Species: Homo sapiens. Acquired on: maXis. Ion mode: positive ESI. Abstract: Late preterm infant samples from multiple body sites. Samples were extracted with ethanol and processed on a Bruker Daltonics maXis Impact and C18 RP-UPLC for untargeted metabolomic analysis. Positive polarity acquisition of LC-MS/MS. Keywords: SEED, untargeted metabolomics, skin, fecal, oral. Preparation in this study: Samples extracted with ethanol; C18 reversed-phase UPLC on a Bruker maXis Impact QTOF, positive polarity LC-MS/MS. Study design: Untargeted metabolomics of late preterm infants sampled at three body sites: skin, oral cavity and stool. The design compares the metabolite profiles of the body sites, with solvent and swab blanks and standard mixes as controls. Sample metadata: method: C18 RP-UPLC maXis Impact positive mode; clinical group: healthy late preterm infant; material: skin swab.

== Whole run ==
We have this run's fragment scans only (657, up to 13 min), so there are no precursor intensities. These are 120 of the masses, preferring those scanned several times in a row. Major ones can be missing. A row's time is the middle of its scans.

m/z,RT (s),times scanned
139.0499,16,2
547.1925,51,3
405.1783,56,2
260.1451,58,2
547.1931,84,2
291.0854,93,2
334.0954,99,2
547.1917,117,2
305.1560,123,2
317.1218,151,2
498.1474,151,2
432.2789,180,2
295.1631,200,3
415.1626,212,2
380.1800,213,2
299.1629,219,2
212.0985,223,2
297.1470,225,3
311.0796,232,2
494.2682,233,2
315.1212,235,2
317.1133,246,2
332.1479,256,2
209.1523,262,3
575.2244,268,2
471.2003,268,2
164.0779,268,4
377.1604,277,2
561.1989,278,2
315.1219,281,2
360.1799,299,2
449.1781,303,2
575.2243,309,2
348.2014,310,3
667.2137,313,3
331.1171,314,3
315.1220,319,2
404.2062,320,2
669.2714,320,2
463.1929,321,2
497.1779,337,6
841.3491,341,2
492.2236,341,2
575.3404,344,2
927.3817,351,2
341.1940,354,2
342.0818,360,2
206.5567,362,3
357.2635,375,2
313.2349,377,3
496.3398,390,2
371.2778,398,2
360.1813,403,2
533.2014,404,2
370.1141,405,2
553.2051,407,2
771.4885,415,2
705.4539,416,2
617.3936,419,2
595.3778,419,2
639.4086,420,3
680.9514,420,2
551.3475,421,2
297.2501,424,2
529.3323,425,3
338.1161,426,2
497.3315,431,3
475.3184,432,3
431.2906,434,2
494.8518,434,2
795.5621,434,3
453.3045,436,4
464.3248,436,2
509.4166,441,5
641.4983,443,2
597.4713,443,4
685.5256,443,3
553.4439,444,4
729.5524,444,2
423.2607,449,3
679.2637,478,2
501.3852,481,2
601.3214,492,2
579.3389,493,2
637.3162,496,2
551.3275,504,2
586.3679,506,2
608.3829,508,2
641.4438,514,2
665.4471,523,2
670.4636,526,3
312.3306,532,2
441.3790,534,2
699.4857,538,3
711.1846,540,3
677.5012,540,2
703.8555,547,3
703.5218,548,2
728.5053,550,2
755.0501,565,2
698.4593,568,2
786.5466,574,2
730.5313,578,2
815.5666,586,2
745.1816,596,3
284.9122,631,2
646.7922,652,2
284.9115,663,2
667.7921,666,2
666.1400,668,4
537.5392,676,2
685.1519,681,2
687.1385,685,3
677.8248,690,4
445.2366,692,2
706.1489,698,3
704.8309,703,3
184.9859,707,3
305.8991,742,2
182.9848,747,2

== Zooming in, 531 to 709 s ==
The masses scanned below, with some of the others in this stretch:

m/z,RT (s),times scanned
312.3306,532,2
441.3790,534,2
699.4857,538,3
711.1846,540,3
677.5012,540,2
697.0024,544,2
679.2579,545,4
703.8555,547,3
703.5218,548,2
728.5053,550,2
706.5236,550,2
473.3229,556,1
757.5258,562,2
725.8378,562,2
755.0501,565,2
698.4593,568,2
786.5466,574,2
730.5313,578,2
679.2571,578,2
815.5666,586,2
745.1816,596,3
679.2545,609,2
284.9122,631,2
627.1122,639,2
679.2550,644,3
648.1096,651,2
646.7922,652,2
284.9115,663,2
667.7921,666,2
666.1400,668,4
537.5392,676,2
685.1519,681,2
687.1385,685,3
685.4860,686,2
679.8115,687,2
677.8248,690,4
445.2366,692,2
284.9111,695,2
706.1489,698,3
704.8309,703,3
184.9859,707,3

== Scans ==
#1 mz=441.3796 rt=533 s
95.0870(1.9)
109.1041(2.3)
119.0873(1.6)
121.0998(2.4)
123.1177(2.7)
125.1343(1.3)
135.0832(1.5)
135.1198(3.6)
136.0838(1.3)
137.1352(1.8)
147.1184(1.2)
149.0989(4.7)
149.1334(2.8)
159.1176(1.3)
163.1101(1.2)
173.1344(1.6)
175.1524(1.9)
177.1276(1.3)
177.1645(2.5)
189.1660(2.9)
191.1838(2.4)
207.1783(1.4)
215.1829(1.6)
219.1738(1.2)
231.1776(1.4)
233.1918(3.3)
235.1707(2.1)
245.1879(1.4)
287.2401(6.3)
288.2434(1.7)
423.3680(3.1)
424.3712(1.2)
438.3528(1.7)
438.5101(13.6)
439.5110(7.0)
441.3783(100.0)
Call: Mass differences fit H2O to 423.3680. Small ions: 149.1334 C11H17+, 125.1343 C9H17+, 123.1177 C9H15+, 95.0870 C7H11+.

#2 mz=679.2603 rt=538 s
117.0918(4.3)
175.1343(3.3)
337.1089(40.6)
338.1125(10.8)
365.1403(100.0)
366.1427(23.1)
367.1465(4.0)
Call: Tentative formulas, best first: C33H43O15+ 0.50. If right, neutral C33H42O15, [M+H]+. Assuming C33H43O15+: assigned product ions: 365.1403 C22H21O5+, 337.1089 C20H17O5+, 117.0918 C6H13O2+.

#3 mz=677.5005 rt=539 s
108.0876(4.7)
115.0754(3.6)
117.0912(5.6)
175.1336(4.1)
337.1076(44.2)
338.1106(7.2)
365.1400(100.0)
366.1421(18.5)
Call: Tentative composition C37H70N2NaO7+. This scan alone may not settle the call.

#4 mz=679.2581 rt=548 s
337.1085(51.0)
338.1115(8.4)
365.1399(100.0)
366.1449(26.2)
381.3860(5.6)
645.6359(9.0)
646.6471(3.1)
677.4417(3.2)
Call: Tentative formulas, best first: C33H43O15+ 0.35; C31H44NaO15+ 0.17; C40H39O10+ 0.08.

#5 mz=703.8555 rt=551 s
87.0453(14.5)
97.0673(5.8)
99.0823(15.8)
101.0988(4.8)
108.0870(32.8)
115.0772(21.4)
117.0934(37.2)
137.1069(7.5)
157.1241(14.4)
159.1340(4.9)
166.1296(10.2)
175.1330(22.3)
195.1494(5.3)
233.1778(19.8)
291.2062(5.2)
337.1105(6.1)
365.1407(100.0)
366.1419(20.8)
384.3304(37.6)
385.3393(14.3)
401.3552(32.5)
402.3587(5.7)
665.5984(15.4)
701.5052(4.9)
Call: Small ions: 115.0772 C6H11O2+, 99.0823 C6H11O+, 87.0453 C4H7O2+.

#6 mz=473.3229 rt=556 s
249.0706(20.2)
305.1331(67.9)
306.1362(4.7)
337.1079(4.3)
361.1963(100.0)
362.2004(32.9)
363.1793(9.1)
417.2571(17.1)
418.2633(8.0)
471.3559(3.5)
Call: Likely formula C29H45O3P ([M+H]+, ion C29H46O3P+). Confidence 0.94.
Structure candidates for C29H45O3P [M+H]+, most likely first: CC(C)(C)c1ccc(OP(C)(=O)Oc2ccc(C(C)(C)C)cc2C(C)(C)C)c(C(C)(C)C)c1: 0.25; bis(2,4-ditert-butylphenyl) methyl phosphite, COP(Oc1ccc(C(C)(C)C)cc1C(C)(C)C)Oc1ccc(C(C)(C)C)cc1C(C)(C)C: 0.14; Cc1cc(C(C)(C)C)c(OP(O)Oc2ccc(C(C)(C)C)cc2C(C)(C)C)c(C(C)(C)C)c1: 0.11; not listed: 0.50
Fragment ions: 305.1331 = C17H22O3P+ (loss of C12H24); 361.1963 = C21H30O3P+ (loss of C8H16); 417.2571 = C25H38O3P+ (loss of C4H8)

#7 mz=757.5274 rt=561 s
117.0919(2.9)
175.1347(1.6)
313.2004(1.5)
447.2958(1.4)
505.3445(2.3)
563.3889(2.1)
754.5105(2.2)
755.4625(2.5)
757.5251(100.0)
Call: Tentative composition C42H75N2NaO6P+. Another ion of the same compound would help confirm this. Confidence 0.87.
Fragment ions: 117.0919 = C6H13O2+; 757.5251 = C42H75N2NaO6P+ (precursor)

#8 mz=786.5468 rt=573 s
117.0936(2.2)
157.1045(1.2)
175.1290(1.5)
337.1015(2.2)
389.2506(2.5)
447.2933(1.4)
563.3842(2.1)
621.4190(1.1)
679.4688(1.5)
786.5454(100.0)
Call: Tentative composition C44H78NNaO7P+. Another ion of the same compound would help confirm this.

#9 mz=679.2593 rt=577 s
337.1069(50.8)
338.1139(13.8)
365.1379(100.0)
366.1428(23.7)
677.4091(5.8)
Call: Tentative formulas, best first: C33H43O15+ 0.36; C31H44NaO15+ 0.09.

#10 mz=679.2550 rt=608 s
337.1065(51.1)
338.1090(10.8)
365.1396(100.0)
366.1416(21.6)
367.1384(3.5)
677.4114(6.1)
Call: Tentative formulas, best first: C40H39O10+ 0.12.

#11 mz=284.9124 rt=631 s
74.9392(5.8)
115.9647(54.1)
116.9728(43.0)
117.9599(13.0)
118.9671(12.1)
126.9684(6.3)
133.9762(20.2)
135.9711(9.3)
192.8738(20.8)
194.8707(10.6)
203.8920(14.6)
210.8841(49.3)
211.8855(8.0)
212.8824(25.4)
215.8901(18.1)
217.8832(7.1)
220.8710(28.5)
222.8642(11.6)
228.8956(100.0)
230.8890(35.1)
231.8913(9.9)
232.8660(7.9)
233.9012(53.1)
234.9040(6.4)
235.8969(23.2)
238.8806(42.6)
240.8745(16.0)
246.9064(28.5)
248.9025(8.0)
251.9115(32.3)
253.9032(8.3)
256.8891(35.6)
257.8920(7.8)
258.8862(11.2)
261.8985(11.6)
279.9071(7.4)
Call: Likely inorganic or metal-containing ion. Confidence 0.80.

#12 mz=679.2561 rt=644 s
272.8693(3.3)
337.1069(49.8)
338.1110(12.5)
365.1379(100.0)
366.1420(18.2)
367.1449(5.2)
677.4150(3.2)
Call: Tentative formulas, best first: C33H43O15+ 0.26; C31H44NaO15+ 0.16; C40H39O10+ 0.14.

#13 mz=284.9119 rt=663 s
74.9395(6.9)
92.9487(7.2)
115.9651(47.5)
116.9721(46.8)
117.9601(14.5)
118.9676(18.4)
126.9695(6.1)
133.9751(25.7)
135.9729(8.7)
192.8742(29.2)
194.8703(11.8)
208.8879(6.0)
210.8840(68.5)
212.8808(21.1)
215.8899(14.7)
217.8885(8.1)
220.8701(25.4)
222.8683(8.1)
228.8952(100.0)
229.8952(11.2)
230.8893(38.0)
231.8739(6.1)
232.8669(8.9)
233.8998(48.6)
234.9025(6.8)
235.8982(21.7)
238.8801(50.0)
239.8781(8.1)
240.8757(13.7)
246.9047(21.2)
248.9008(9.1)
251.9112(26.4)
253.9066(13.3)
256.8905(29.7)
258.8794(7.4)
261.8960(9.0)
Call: Likely inorganic or metal-containing ion. Confidence 0.80.

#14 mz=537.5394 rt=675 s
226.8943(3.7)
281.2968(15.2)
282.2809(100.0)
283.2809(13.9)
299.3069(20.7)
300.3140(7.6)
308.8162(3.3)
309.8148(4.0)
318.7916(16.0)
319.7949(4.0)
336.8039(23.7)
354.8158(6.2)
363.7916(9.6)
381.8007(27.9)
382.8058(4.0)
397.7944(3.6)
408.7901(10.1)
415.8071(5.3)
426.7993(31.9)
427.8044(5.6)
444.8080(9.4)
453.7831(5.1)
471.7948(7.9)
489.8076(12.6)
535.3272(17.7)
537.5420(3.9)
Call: [M+H]+ of C34H68N2O2; a weak lead is N-[2-(hexadecanoylamino)ethyl]hexadecanamide, CCCCCCCCCCCCCCCC(=O)NCCNC(=O)CCCCCCCCCCCCCCC or something close to it. Some main peaks are unassigned, so the spectrum may be mixed.

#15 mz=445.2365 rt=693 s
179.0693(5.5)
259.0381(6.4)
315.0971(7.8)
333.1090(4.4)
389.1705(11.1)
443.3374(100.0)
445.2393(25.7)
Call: Tentative composition C20H39NaO7P+. This scan alone may not settle the call. Some main peaks are unassigned, so the spectrum may be mixed.

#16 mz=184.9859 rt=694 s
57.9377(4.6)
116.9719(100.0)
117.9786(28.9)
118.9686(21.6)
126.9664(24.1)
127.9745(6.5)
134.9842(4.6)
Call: Likely inorganic or metal-containing ion. Confidence 0.80.

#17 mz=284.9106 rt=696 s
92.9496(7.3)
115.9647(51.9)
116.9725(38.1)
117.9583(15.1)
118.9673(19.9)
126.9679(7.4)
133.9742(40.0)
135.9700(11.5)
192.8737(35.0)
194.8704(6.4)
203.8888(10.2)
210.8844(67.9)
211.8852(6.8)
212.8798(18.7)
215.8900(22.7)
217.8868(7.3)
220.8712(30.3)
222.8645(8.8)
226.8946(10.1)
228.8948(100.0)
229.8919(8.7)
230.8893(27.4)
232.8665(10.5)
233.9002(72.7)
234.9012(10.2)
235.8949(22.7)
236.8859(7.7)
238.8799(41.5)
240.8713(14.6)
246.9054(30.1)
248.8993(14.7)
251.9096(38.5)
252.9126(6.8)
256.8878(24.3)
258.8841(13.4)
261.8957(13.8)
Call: Likely inorganic or metal-containing ion. Confidence 0.80.

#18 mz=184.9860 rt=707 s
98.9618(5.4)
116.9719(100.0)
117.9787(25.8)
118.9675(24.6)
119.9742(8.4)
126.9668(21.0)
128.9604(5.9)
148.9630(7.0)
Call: Likely inorganic or metal-containing ion. Confidence 0.80.

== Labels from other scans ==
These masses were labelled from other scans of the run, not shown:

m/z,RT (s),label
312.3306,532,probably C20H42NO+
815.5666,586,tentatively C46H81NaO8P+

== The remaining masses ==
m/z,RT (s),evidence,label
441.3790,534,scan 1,unlabelled
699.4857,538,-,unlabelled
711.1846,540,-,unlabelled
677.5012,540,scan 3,tentatively C37H70N2NaO7+
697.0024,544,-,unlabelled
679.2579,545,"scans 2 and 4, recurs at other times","unlabelled (perhaps background, or a peak's tail)"
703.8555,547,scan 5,unlabelled
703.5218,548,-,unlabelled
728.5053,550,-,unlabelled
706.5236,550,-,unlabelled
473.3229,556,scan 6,probably C29H45O3P [M+H]+
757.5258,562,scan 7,tentatively C42H75N2NaO6P+
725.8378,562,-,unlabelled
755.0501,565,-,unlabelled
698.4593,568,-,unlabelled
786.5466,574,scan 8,tentatively C44H78NNaO7P+
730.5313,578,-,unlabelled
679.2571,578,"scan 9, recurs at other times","unlabelled (perhaps background, or a peak's tail)"
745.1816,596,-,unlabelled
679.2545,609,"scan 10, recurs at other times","unlabelled (perhaps background, or a peak's tail)"
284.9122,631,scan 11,probably an inorganic or metal-containing ion
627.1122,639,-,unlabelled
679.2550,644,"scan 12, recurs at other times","unlabelled (perhaps background, or a peak's tail)"
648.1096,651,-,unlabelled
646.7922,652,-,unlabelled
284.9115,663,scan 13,probably an inorganic or metal-containing ion
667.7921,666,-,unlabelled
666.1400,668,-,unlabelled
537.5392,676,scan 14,"tentatively N-[2-(hexadecanoylamino)ethyl]hexadecanamide or an isomer, C34H68N2O2 [M+H]+ (the spectrum may be mixed), usually a lab contaminant"
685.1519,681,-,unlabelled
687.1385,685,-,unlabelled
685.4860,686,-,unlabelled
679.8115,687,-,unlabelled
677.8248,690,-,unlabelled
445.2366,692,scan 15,tentatively C20H39NaO7P+ (the spectrum may be mixed)
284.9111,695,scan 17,probably an inorganic or metal-containing ion
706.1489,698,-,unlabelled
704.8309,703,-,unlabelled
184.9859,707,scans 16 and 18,probably an inorganic or metal-containing ion